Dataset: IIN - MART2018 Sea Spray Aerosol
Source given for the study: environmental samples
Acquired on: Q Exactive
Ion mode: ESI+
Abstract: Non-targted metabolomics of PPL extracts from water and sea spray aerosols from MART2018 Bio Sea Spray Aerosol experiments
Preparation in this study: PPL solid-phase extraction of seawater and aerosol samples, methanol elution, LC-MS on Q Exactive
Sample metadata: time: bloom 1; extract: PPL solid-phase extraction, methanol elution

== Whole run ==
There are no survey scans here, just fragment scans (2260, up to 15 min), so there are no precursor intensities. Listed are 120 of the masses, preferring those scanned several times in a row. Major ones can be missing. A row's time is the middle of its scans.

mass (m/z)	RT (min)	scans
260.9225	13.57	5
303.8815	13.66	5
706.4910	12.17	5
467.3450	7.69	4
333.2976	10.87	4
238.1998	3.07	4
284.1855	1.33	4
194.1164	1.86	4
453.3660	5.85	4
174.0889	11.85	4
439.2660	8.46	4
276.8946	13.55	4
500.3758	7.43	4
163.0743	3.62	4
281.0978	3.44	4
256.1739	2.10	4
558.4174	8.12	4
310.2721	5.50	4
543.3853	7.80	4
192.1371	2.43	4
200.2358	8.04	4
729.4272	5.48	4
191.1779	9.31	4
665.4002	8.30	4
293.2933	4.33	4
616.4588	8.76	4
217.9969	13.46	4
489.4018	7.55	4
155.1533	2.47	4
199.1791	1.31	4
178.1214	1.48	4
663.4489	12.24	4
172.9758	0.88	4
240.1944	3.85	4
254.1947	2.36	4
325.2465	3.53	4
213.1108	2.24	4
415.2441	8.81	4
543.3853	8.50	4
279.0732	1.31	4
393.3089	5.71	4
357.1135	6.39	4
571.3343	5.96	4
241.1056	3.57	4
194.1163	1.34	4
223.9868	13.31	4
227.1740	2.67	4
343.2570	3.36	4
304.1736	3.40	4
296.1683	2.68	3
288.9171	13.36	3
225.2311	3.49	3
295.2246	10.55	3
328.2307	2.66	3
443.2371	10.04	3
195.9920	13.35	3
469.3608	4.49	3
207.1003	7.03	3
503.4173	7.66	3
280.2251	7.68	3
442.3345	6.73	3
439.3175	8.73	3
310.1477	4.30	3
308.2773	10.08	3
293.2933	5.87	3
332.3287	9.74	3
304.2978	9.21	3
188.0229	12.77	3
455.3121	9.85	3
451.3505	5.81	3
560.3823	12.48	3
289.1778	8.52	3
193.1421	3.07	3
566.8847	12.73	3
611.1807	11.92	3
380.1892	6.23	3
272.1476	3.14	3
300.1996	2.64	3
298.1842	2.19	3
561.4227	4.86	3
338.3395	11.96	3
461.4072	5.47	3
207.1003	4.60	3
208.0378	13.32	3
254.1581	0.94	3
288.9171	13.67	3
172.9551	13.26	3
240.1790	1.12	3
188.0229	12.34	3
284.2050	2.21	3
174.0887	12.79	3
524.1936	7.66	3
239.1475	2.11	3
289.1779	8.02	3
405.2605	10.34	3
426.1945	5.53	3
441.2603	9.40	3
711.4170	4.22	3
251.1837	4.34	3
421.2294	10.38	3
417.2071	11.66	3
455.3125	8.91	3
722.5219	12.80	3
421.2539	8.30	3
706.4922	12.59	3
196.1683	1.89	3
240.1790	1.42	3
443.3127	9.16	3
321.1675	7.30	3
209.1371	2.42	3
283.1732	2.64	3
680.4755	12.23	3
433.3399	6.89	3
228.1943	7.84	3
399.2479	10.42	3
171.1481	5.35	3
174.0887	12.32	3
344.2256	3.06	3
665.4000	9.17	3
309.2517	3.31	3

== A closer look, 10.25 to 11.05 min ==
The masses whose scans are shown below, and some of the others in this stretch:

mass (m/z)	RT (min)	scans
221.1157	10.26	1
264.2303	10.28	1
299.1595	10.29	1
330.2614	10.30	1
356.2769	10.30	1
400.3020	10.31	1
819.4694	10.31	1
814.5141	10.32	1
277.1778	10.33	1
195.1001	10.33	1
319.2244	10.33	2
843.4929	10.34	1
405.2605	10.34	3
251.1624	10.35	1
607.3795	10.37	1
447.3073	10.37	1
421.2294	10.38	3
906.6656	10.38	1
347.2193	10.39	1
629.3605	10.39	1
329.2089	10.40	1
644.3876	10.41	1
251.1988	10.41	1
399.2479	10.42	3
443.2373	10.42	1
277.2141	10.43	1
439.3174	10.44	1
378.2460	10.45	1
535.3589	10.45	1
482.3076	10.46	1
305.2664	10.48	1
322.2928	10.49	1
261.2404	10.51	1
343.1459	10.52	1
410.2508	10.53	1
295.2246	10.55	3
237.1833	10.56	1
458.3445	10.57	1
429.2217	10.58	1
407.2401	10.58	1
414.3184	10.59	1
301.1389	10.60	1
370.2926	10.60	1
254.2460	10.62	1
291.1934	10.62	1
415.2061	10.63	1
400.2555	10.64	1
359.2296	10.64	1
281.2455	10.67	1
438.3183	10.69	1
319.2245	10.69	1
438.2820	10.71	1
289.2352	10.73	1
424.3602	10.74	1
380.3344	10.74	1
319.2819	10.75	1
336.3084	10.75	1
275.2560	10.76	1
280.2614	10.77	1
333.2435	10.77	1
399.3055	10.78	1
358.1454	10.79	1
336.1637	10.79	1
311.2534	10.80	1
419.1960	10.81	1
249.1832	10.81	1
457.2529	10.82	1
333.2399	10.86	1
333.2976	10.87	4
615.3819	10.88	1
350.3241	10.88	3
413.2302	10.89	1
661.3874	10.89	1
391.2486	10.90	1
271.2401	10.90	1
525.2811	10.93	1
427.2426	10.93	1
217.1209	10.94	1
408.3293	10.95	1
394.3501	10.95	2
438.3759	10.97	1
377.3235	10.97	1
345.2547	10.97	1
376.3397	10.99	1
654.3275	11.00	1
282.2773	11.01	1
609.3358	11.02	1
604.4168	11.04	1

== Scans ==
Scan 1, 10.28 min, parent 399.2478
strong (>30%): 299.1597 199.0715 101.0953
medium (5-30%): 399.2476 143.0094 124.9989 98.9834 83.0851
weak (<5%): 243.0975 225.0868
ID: Tri(butoxyethyl)phosphate, C18H39O7P, [M+H]+, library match (level 2). SMILES CCCCOCCOP(=O)(OCCOCCCC)OCCOCCCC.
Assigned peaks: 399.2476 C18H40O7P+ (precursor); 299.1597 C12H28O6P+; 243.0975 C8H20O6P+; 225.0868 C8H18O5P+; 199.0715 C6H16O5P+; 143.0094 C2H8O5P+; 124.9989 C2H6O4P+; 101.0953 C6H13O+; 98.9834 H4O4P+; 83.0851 C6H11+

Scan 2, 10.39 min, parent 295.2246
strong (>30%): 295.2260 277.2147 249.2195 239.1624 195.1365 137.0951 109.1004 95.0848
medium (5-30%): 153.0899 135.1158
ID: The ion is C18H31O3+. Confidence 0.99.
Assigned peaks: 295.2260 C18H31O3+ (precursor); 277.2147 C18H29O2+ (H2O lost); 249.2195 C17H29O+ (CH2O2 lost); 239.1624 C14H23O3+ (C4H8 lost); 195.1365 C12H19O2+; 153.0899 C9H13O2+; 137.0951 C9H13O+; 135.1158 C10H15+; 109.1004 C8H13+; 95.0848 C7H11+

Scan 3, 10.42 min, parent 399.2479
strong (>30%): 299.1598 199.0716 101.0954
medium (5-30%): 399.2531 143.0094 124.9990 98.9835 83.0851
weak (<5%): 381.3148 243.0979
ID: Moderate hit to Tri(butoxyethyl)phosphate, CCCCOCCOP(=O)(OCCOCCCC)OCCOCCCC; C18H39O7P as [M+H]+. The formula is firmer than the structure.
Assigned peaks: 299.1598 C12H28O6P+; 243.0979 C8H20O6P+; 199.0716 C6H16O5P+; 143.0094 C2H8O5P+; 124.9990 C2H6O4P+; 101.0954 C6H13O+; 98.9835 H4O4P+; 83.0851 C6H11+

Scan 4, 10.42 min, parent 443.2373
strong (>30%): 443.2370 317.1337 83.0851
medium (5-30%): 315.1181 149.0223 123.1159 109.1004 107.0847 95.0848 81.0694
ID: C24H36NaO6+; most likely C24H36O6 as [M+Na]+. No structure assigned. Confidence 0.99.
Assigned peaks: 443.2370 C24H36NaO6+ (precursor); 317.1337 C16H22NaO5+; 315.1181 C16H20NaO5+; 149.0223 C8H5O3+; 123.1159 C9H15+; 109.1004 C8H13+; 107.0847 C8H11+; 95.0848 C7H11+; 83.0851 C6H11+; 81.0694 C6H9+

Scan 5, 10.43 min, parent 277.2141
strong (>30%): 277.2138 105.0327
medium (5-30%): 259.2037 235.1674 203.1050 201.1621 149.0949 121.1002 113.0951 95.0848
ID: The ion is C18H29O2+. Confidence 1.00.
Assigned peaks: 277.2138 C18H29O2+ (precursor); 259.2037 C18H27O+ (H2O lost); 235.1674 C15H23O2+ (C3H6 lost); 201.1621 C15H21+ (C3H8O2 lost); 149.0949 C10H13O+; 121.1002 C9H13+; 113.0951 C7H13O+; 105.0327 C7H5O+; 95.0848 C7H11+

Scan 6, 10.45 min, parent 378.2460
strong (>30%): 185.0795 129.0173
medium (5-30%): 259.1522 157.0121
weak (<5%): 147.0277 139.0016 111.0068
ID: Putatively Tributyl citrate (C18H32O7, [M+NH4]+): CCCCOC(=O)CC(O)(CC(=O)OCCCC)C(=O)OCCCC.
Assigned peaks: 259.1522 C13H23O5+; 185.0795 C9H13O4+; 157.0121 C6H5O5+; 129.0173 C5H5O4+; 111.0068 C5H3O3+

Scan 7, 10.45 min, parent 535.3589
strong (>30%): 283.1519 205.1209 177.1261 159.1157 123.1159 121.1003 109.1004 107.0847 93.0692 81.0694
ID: The ion is C31H51O7+. Confidence 0.99.
Assigned peaks: 283.1519 C15H23O5+; 205.1209 C13H17O2+; 177.1261 C12H17O+; 159.1157 C12H15+; 123.1159 C9H15+; 121.1003 C9H13+; 109.1004 C8H13+; 107.0847 C8H11+; 93.0692 C7H9+; 81.0694 C6H9+

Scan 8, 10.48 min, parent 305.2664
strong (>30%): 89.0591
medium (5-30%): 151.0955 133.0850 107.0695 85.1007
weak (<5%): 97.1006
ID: The ion is C17H37O4+. Confidence 1.00. Class: Organooxygen compounds.
Assigned peaks: 151.0955 C6H15O4+; 107.0695 C4H11O3+; 85.1007 C6H13+

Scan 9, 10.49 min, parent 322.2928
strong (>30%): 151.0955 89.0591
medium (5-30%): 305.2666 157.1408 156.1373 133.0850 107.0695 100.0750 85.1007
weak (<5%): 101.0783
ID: Tentatively 2-[2-(2-undecoxyethoxy)ethoxy]ethanol, CCCCCCCCCCCOCCOCCOCCO or a related isomer (C17H36O4, [M+NH4]+). Confidence 0.69. Class: Organooxygen compounds.
Assigned peaks: 305.2666 C17H37O4+ (NH3 lost); 156.1373 C9H18NO+; 151.0955 C6H15O4+; 107.0695 C4H11O3+; 85.1007 C6H13+

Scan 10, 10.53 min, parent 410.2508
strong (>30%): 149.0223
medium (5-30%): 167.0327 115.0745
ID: The ion is C22H36NO6+. Confidence 1.00.
Assigned peaks: 167.0327 C8H7O4+; 149.0223 C8H5O3+; 115.0745 C6H11O2+

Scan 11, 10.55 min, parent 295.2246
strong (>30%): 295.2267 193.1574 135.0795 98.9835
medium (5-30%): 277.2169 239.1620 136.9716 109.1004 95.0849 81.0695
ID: The ion is C18H31O3+. Confidence 1.00.
Assigned peaks: 295.2267 C18H31O3+ (precursor); 239.1620 C14H23O3+ (C4H8 lost); 193.1574 C13H21O+; 135.0795 C9H11O+; 109.1004 C8H13+; 95.0849 C7H11+; 81.0695 C6H9+

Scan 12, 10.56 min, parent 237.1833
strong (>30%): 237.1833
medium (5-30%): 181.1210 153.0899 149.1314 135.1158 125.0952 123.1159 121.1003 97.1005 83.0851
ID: The ion is C15H25O2+. Confidence 1.00.
Assigned peaks: 237.1833 C15H25O2+ (precursor); 181.1210 C11H17O2+ (C4H8 lost); 153.0899 C9H13O2+ (C6H12 lost); 149.1314 C11H17+ (C4H8O2 lost); 135.1158 C10H15+; 125.0952 C8H13O+; 123.1159 C9H15+; 121.1003 C9H13+; 97.1005 C7H13+; 83.0851 C6H11+

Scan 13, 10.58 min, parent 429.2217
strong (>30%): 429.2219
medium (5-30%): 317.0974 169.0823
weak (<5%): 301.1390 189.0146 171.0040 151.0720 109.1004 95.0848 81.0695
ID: C23H34NaO6+; most likely C23H34O6 as [M+Na]+. No structure assigned. Confidence 0.99.
Assigned peaks: 429.2219 C23H34NaO6+ (precursor); 317.0974 C15H18NaO6+; 301.1390 C16H22NaO4+; 189.0146 C8H6NaO4+; 169.0823 C7H14NaO3+; 109.1004 C8H13+; 95.0848 C7H11+

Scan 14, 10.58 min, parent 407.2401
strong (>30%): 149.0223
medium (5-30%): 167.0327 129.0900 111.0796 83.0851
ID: Elutes with scan 13, and together they fit one molecule, C23H34O6, as [M+Na]+ there and [M+H]+ here. So this ion is probably C23H35O6+.
Assigned peaks: 167.0327 C8H7O4+; 149.0223 C8H5O3+; 129.0900 C7H13O2+; 111.0796 C7H11O+; 83.0851 C6H11+

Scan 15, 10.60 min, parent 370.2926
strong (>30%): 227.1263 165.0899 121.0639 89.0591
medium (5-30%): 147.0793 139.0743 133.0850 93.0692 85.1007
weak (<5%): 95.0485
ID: C21H40NO4+; most likely C21H36O4 as [M+NH4]+. No structure assigned. Confidence 0.99. Class: Phenol ethers.
Candidates for C21H36O4 [M+NH4]+, with the chance of each: CCCCCCC(C)(C)c1ccc(OCCOCCOCCO)cc1, p=0.29; other, p=0.71
Assigned peaks: 227.1263 C12H19O4+; 165.0899 C10H13O2+; 147.0793 C10H11O+; 139.0743 C8H11O2+; 121.0639 C8H9O+; 95.0485 C6H7O+; 93.0692 C7H9+; 85.1007 C6H13+

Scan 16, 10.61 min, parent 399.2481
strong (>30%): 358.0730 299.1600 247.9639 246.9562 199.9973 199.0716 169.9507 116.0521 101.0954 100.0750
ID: Tri(butoxyethyl)phosphate, CCCCOCCOP(=O)(OCCOCCCC)OCCOCCCC or a close isomer (C18H39O7P, [M+H]+).

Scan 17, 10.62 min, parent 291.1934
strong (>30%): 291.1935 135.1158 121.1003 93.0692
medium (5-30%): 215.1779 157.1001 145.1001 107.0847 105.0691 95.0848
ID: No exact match. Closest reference: FA 18:4 ([M+H]+ 277.2162), shifted by +13.9793 (+O -H2). Likely C18H26O3, observed as [M+H]+. Likely change: CH2 oxidized to a carbonyl. The formula is firmer than the structure.
Assigned peaks: 291.1935 C18H27O3+ (precursor); 215.1779 C16H23+ (C2H4O3 lost); 157.1001 C12H13+; 145.1001 C11H13+; 135.1158 C10H15+; 121.1003 C9H13+; 107.0847 C8H11+; 105.0691 C8H9+; 95.0848 C7H11+; 93.0692 C7H9+

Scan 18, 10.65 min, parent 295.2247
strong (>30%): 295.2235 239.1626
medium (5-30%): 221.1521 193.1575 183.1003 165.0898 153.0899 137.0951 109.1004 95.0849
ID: The ion is C18H31O3+. Confidence 0.99.
Assigned peaks: 295.2235 C18H31O3+ (precursor); 239.1626 C14H23O3+ (C4H8 lost); 221.1521 C14H21O2+ (C4H10O lost); 193.1575 C13H21O+; 183.1003 C10H15O3+; 165.0898 C10H13O2+; 153.0899 C9H13O2+; 137.0951 C9H13O+; 109.1004 C8H13+; 95.0849 C7H11+

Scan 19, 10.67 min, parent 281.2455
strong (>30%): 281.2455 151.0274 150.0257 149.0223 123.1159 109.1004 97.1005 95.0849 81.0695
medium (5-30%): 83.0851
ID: The ion is C18H33O2+. Confidence 1.00.
Assigned peaks: 281.2455 C18H33O2+ (precursor); 123.1159 C9H15+; 109.1004 C8H13+; 97.1005 C7H13+; 95.0849 C7H11+; 83.0851 C6H11+; 81.0695 C6H9+

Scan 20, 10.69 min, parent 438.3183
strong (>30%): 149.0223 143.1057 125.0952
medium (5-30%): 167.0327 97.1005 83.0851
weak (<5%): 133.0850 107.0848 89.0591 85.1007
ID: The ion is C25H44NO5+. Confidence 0.94.
Assigned peaks: 167.0327 C8H7O4+; 149.0223 C8H5O3+; 143.1057 C8H15O2+; 125.0952 C8H13O+; 97.1005 C7H13+; 83.0851 C6H11+

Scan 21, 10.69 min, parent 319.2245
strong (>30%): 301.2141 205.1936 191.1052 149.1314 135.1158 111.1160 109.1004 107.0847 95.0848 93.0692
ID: C20H31O3+; most likely C20H30O3 as [M+H]+. No structure assigned. Confidence 0.81.
Assigned peaks: 301.2141 C20H29O2+ (H2O lost); 205.1936 C15H25+; 191.1052 C12H15O2+; 149.1314 C11H17+; 135.1158 C10H15+; 111.1160 C8H15+; 109.1004 C8H13+; 107.0847 C8H11+; 95.0848 C7H11+; 93.0692 C7H9+

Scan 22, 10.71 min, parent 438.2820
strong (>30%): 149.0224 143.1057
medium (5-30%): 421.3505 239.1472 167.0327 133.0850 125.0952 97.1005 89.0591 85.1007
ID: The ion is C24H40NO6+. Confidence 0.95.
Assigned peaks: 239.1472 C10H23O6+; 167.0327 C8H7O4+; 149.0224 C8H5O3+; 143.1057 C8H15O2+; 125.0952 C8H13O+; 97.1005 C7H13+; 85.1007 C6H13+

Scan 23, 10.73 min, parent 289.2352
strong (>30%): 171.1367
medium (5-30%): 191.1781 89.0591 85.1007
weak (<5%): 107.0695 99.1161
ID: C16H33O4+; most likely C16H32O4 as [M+H]+. No structure assigned. Confidence 0.98.
Assigned peaks: 191.1781 C14H23+; 171.1367 C10H19O2+; 107.0695 C4H11O3+; 85.1007 C6H13+

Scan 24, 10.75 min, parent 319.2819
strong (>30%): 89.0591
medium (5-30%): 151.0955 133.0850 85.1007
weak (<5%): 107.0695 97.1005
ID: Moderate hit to Triethylene Glycol Monododecyl Ether, CCCCCCCCCCCCOCCOCCOCCO; C18H38O4 as [M+H]+. The formula is firmer than the structure. Chain isomers are possible.
Assigned peaks: 151.0955 C6H15O4+; 107.0695 C4H11O3+; 97.1005 C7H13+; 85.1007 C6H13+

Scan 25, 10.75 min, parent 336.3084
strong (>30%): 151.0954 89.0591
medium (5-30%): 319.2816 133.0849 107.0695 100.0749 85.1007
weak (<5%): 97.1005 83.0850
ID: Comes out with scan 24, and the two masses fit one molecule, C18H38O4, as [M+H]+ there and [M+NH4]+ here. [M+NH4]+ of C18H38O4; probably Triethylene Glycol Monododecyl Ether, CCCCCCCCCCCCOCCOCCOCCO or a near isomer. Confidence 0.72.
Assigned peaks: 319.2816 C18H39O4+ (NH3 lost); 151.0954 C6H15O4+; 107.0695 C4H11O3+; 85.1007 C6H13+

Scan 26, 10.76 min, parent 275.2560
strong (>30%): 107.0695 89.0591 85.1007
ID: [M+H]+ of C16H34O3; probably 2-(2-dodecoxyethoxy)ethanol, CCCCCCCCCCCCOCCOCCO or a near isomer. Confidence 0.76. Class: Organooxygen compounds.
Assigned peaks: 107.0695 C4H11O3+; 85.1007 C6H13+

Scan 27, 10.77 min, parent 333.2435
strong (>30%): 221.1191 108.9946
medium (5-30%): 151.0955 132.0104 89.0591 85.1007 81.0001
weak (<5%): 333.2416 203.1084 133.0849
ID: Candidate ion formulas, none certain: C18H37O3S+ 0.81. If right, neutral C18H36O3S, [M+H]+. Assuming C18H37O3S+: assigned product ions: 221.1191 C10H21O3S+, 203.1084 C10H19O2S+, 108.9946 C2H5O3S+, 85.1007 C6H13+, 81.0001 CH5O2S+.

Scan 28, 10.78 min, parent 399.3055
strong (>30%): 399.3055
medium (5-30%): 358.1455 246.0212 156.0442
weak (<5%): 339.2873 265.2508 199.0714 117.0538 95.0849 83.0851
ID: The ion is C21H44NaO5+. Another ion of the same compound would help confirm this.

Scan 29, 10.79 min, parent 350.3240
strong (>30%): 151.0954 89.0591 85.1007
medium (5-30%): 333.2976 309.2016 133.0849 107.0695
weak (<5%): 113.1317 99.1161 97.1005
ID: Tentatively 2-[2-(2-tridecoxyethoxy)ethoxy]ethanol, CCCCCCCCCCCCCOCCOCCOCCO or a related isomer (C19H40O4, [M+NH4]+). Confidence 0.57.
Assigned peaks: 333.2976 C19H41O4+ (NH3 lost); 151.0954 C6H15O4+; 107.0695 C4H11O3+; 85.1007 C6H13+

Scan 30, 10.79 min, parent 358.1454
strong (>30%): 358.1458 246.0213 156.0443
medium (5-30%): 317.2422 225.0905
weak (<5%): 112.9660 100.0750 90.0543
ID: Best ion formula, uncertain: C15H29NNaO3S2+. Confidence 0.70.
Assigned peaks: 358.1458 C15H29NNaO3S2+ (precursor); 246.0213 C7H13NNaO3S2+; 225.0905 C10H18NaO2S+; 112.9660 C2H2NaO2S+; 100.0750 C5H10NO+

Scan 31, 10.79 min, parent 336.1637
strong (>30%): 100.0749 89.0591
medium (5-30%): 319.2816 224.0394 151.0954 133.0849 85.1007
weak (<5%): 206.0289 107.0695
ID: Candidate ion formulas, none certain: C14H26NO8+ 0.15; C15H30NO3S2+ 0.11. By mass alone: 151.0954 C6H15O4+, 133.0849 C6H13O3+, 100.0749 C5H10NO+, 89.0591 C4H9O2+, 85.1007 C6H13+. Commonly read as 89.0591 (polyethylene glycol unit), though other structures fit.

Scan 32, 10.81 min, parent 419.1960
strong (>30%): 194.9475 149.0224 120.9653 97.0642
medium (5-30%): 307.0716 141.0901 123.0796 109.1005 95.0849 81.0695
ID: By mass alone: 141.0901 C8H13O2+, 123.0796 C8H11O+, 109.1005 C8H13+, 97.0642 C6H9O+, 95.0849 C7H11+, 81.0695 C6H9+.

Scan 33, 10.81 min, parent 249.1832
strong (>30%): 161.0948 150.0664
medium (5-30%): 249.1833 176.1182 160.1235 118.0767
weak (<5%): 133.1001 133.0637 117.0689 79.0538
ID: The ion is C16H25O2+. Confidence 0.96.
Assigned peaks: 249.1833 C16H25O2+ (precursor); 176.1182 C12H16O+•; 161.0948 C11H13O+ (C5H12O lost); 160.1235 C12H16+•; 150.0664 C9H10O2+•; 133.1001 C10H13+; 133.0637 C9H9O+

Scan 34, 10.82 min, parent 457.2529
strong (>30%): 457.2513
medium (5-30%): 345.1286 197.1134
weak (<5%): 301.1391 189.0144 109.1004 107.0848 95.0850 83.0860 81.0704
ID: C25H38NaO6+; most likely C25H38O6 as [M+Na]+. No structure assigned. Confidence 0.94.
Assigned peaks: 457.2513 C25H38NaO6+ (precursor); 345.1286 C17H22NaO6+; 301.1391 C16H22NaO4+; 197.1134 C9H18NaO3+; 189.0144 C8H6NaO4+; 109.1004 C8H13+; 107.0848 C8H11+; 95.0850 C7H11+

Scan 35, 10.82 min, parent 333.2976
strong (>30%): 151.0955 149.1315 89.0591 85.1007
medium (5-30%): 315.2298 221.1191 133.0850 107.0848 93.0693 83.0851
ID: Elutes with scan 29, and the two masses fit one molecule, C19H40O4, as [M+NH4]+ there and [M+H]+ here. Tentatively 2-[2-(2-tridecoxyethoxy)ethoxy]ethanol, CCCCCCCCCCCCCOCCOCCOCCO or a related isomer (C19H40O4, [M+H]+). Confidence 0.51. Class: Organooxygen compounds.
Candidates for C19H40O4 [M+H]+, with the chance of each: 2-[2-(2-tridecoxyethoxy)ethoxy]ethanol, CCCCCCCCCCCCCOCCOCCOCCO, p=0.17; other, p=0.83
Assigned peaks: 151.0955 C6H15O4+; 149.1315 C11H17+; 107.0848 C8H11+; 93.0693 C7H9+; 85.1007 C6H13+; 83.0851 C6H11+

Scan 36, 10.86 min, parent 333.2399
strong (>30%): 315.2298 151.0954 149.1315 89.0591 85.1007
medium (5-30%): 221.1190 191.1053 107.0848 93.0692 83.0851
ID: The ion is C21H33O3+. Confidence 0.99.
Assigned peaks: 315.2298 C21H31O2+ (H2O lost); 191.1053 C12H15O2+; 149.1315 C11H17+; 107.0848 C8H11+; 93.0692 C7H9+; 85.1007 C6H13+; 83.0851 C6H11+

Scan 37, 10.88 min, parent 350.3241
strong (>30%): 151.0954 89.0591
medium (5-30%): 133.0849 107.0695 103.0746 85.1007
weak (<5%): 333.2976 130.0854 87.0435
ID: C19H44NO4+; most likely C19H40O4 as [M+NH4]+. No structure assigned. Confidence 0.93.
Candidates for C19H40O4 [M+NH4]+, with the chance of each: 2-[2-(2-tridecoxyethoxy)ethoxy]ethanol, CCCCCCCCCCCCCOCCOCCOCCO, p=0.50; 2-[2-(2-tridecan-2-yloxyethoxy)ethoxy]ethanol, CCCCCCCCCCCC(C)OCCOCCOCCO, p=0.09; other, p=0.41
Assigned peaks: 333.2976 C19H41O4+ (NH3 lost); 151.0954 C6H15O4+; 107.0695 C4H11O3+; 103.0746 C5H11O2+; 85.1007 C6H13+

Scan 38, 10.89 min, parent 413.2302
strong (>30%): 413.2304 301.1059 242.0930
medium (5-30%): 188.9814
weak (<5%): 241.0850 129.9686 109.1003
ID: C20H38NaO5S+; most likely C20H38O5S as [M+Na]+. No structure assigned. Confidence 0.73.
Candidates for C20H38O5S [M+Na]+, with the chance of each: CCCCC(CC)COC(=O)CS(=O)CC(=O)OCC(CC)CCCC (in silico), p=0.11; other, p=0.89
Assigned peaks: 413.2304 C20H38NaO5S+ (precursor); 301.1059 C12H22NaO5S+; 188.9814 C4H6NaO5S+

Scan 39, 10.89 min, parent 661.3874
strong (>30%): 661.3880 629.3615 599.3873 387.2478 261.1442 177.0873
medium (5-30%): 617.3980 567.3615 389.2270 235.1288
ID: C35H58NaO10+; most likely C35H58O10 as [M+Na]+. No structure assigned. Confidence 0.99.
Candidates for C35H58O10 [M+Na]+, with the chance of each: CCC1(C2OC(C3OC(=O)C(C)CC3C)CC2C)CCC(C2(C)CCC3(CC(O)C(C)C(C(C)C(OC)C(C)C(=O)O)O3)O2)O1, p=0.14; COC(C(C)C(=O)O)C(C)C1OC2(CCC(C)(C3C=CC(C)(C4OC(C5OC(C)(O)C(C)CC5C)CC4C)O3)O2)CC(O)C1C (in silico), p=0.03; other, p=0.83
Assigned peaks: 661.3880 C35H58NaO10+ (precursor); 629.3615 C34H54NaO9+ (CH4O lost); 617.3980 C34H58NaO8+ (CO2 lost); 599.3873 C34H56NaO7+ (CH2O3 lost); 567.3615 C33H52NaO6+ (C2H6O4 lost); 389.2270 C21H34NaO5+; 387.2478 C22H36NaO4+; 261.1442 C14H22NaO3+; 235.1288 C12H20NaO3+; 177.0873 C9H14NaO2+

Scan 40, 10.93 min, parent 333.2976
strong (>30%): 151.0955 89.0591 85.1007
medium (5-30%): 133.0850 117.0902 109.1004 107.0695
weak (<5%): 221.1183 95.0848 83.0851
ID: Comes out with scan 29, and the two masses fit one molecule, C19H40O4, as [M+NH4]+ there and [M+H]+ here. So this ion is probably C19H41O4+.
Assigned peaks: 151.0955 C6H15O4+; 117.0902 C6H13O2+; 109.1004 C8H13+; 107.0695 C4H11O3+; 85.1007 C6H13+; 83.0851 C6H11+

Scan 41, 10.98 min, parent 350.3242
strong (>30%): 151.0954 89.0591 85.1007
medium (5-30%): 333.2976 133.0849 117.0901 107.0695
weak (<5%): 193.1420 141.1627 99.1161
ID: Tentatively 2-[2-(2-tridecoxyethoxy)ethoxy]ethanol, CCCCCCCCCCCCCOCCOCCOCCO or a related isomer (C19H40O4, [M+NH4]+). Confidence 0.55.
Assigned peaks: 333.2976 C19H41O4+ (NH3 lost); 151.0954 C6H15O4+; 117.0901 C6H13O2+; 107.0695 C4H11O3+; 85.1007 C6H13+

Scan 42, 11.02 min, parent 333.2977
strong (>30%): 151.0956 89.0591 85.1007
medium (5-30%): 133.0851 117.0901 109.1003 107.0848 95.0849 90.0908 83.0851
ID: This mass peaks at the same time as that of scan 29, and the two masses fit one molecule, C19H40O4, as [M+NH4]+ there and [M+H]+ here. Tentatively 2-[2-(2-tridecoxyethoxy)ethoxy]ethanol, CCCCCCCCCCCCCOCCOCCOCCO or a related isomer (C19H40O4, [M+H]+). Confidence 0.51.
Candidates for C19H40O4 [M+H]+, with the chance of each: 2-[2-(2-tridecoxyethoxy)ethoxy]ethanol, CCCCCCCCCCCCCOCCOCCOCCO, p=0.18; other, p=0.82
Assigned peaks: 151.0956 C6H15O4+; 117.0901 C6H13O2+; 109.1003 C8H13+; 107.0848 C8H11+; 95.0849 C7H11+; 85.1007 C6H13+; 83.0851 C6H11+

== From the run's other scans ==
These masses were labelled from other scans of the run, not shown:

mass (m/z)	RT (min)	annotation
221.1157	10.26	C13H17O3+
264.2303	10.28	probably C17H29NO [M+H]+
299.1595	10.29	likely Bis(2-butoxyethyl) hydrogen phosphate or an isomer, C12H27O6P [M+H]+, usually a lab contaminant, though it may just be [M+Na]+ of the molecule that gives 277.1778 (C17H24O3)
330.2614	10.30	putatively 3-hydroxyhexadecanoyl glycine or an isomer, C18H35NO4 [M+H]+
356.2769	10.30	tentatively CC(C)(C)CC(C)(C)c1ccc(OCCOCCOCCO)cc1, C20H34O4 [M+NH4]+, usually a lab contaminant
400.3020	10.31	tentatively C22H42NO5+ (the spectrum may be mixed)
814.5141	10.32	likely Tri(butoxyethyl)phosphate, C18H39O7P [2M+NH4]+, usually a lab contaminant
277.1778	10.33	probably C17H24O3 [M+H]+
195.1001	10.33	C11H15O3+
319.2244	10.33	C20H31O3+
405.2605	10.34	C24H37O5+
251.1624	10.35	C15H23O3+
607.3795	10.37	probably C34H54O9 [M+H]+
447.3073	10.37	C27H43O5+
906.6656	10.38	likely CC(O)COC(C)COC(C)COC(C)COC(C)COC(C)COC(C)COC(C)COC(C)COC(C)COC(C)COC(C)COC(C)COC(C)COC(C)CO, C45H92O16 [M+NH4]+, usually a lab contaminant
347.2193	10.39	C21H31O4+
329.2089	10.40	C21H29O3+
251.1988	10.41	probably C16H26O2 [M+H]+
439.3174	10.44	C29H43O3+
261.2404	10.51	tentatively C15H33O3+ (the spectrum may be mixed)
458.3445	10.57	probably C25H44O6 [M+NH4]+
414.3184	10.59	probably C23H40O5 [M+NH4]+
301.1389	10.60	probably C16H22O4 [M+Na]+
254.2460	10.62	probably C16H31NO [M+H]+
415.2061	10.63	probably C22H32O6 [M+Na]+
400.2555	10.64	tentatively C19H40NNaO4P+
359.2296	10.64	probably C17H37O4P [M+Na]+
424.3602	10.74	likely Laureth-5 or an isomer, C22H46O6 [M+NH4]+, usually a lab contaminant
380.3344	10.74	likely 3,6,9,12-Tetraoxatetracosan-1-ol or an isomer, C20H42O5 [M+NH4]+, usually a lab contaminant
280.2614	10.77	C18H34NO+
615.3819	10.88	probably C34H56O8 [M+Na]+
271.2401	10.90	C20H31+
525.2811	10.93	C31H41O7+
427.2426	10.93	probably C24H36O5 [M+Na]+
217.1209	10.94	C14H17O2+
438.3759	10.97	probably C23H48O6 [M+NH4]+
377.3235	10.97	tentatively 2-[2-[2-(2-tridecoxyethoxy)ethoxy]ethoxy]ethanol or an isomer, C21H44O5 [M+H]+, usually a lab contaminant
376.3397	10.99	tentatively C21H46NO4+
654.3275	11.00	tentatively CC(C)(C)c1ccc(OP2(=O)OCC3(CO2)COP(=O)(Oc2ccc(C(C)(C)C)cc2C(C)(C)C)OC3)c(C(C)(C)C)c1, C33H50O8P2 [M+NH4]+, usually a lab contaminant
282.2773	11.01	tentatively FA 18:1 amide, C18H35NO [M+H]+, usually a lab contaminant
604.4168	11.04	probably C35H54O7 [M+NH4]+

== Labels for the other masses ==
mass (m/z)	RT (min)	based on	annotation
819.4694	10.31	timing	probably [2M+Na]+ of the molecule that gives 814.5141 (likely Tri(butoxyethyl)phosphate), usually a lab contaminant
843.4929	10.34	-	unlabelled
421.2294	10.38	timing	probably [M+Na]+ of the molecule that gives 399.2479 (putatively Tri(butoxyethyl)phosphate), usually a lab contaminant
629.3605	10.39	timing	probably [M+Na]+ of the molecule that gives 607.3795 (C34H54O9)
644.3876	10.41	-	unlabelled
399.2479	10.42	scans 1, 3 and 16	putatively Tri(butoxyethyl)phosphate, C18H39O7P [M+H]+, usually a lab contaminant
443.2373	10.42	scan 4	probably C24H36O6 [M+Na]+
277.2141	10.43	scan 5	C18H29O2+
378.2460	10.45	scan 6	putatively Tributyl citrate, C18H32O7 [M+NH4]+, usually a lab contaminant
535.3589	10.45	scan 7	C31H51O7+
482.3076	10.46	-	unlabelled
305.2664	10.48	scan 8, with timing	probably [M+H]+ of the molecule that gives 322.2928 (tentatively 2-[2-(2-undecoxyethoxy)ethoxy]ethanol or an isomer), usually a lab contaminant
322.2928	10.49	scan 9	tentatively 2-[2-(2-undecoxyethoxy)ethoxy]ethanol or an isomer, C17H36O4 [M+NH4]+, usually a lab contaminant
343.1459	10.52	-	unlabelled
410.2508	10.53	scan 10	C22H36NO6+
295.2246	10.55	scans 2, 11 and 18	C18H31O3+
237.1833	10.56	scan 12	C15H25O2+
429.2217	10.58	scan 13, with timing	probably [M+Na]+ of the molecule that gives 407.2401 (C23H34O6)
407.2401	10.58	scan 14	probably C23H34O6 [M+H]+
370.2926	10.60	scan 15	probably C21H36O4 [M+NH4]+
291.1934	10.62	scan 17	probably C18H26O3 [M+H]+
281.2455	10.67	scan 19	C18H33O2+
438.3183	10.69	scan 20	C25H44NO5+
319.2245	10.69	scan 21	probably C20H30O3 [M+H]+
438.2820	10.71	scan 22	C24H40NO6+
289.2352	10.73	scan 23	probably C16H32O4 [M+H]+
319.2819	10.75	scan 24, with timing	probably [M+H]+ of the molecule that gives 336.3084 (likely Triethylene Glycol Monododecyl Ether or an isomer), usually a lab contaminant
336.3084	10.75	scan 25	likely Triethylene Glycol Monododecyl Ether or an isomer, C18H38O4 [M+NH4]+, usually a lab contaminant
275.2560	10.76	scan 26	likely 2-(2-dodecoxyethoxy)ethanol or an isomer, C16H34O3 [M+H]+, usually a lab contaminant
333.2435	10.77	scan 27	unlabelled
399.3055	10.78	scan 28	probably C21H44NaO5+
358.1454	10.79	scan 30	tentatively C15H29NNaO3S2+
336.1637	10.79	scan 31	unlabelled
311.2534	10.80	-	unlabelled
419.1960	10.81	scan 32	unlabelled
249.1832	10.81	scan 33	C16H25O2+
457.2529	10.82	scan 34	probably C25H38O6 [M+Na]+
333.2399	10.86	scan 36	C21H33O3+
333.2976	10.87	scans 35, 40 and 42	tentatively 2-[2-(2-tridecoxyethoxy)ethoxy]ethanol or an isomer, C19H40O4 [M+H]+, usually a lab contaminant
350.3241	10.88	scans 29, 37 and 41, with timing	probably [M+NH4]+ of the molecule that gives 333.2976 (tentatively 2-[2-(2-tridecoxyethoxy)ethoxy]ethanol or an isomer), usually a lab contaminant
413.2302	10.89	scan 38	probably C20H38O5S [M+Na]+
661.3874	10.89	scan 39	probably C35H58O10 [M+Na]+
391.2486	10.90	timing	probably [M+H]+ of the molecule that gives 413.2302 (C20H38O5S)
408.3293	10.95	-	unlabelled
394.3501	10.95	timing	probably [M+NH4]+ of the molecule that gives 377.3235 (C21H44O5), usually a lab contaminant
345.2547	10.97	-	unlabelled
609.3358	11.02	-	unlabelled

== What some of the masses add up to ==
- At 10.32 min, 2 masses probably come from one molecule, likely Tri(butoxyethyl)phosphate (C18H39O7P), usually a lab contaminant: 814.5141 [2M+NH4]+ and 819.4694 [2M+Na]+.
- At 10.37 min, 2 masses probably come from one molecule, C34H54O9: 607.3795 [M+H]+ and 629.3605 [M+Na]+.
- At 10.42 min, 2 masses probably come from one molecule, putatively Tri(butoxyethyl)phosphate (C18H39O7P), usually a lab contaminant: 399.2479 [M+H]+ and 421.2294 [M+Na]+.
- At 10.49 min, 2 masses probably come from one molecule, tentatively 2-[2-(2-undecoxyethoxy)ethoxy]ethanol or an isomer (C17H36O4), usually a lab contaminant: 322.2928 [M+NH4]+ and 305.2664 [M+H]+.
- At 10.58 min, 2 masses probably come from one molecule, C23H34O6: 407.2401 [M+H]+ and 429.2217 [M+Na]+.
- At 10.75 min, 2 masses probably come from one molecule, likely Triethylene Glycol Monododecyl Ether or an isomer (C18H38O4), usually a lab contaminant: 336.3084 [M+NH4]+ and 319.2819 [M+H]+.
- At 10.87 min, 2 masses probably come from one molecule, tentatively 2-[2-(2-tridecoxyethoxy)ethoxy]ethanol or an isomer (C19H40O4), usually a lab contaminant: 333.2976 [M+H]+ and 350.3241 [M+NH4]+.
- At 10.89 min, 2 masses probably come from one molecule, C20H38O5S: 413.2302 [M+Na]+ and 391.2486 [M+H]+.
- At 10.97 min, 2 masses probably come from one molecule, tentatively 2-[2-[2-(2-tridecoxyethoxy)ethoxy]ethoxy]ethanol or an isomer (C21H44O5), usually a lab contaminant: 377.3235 [M+H]+ and 394.3501 [M+NH4]+.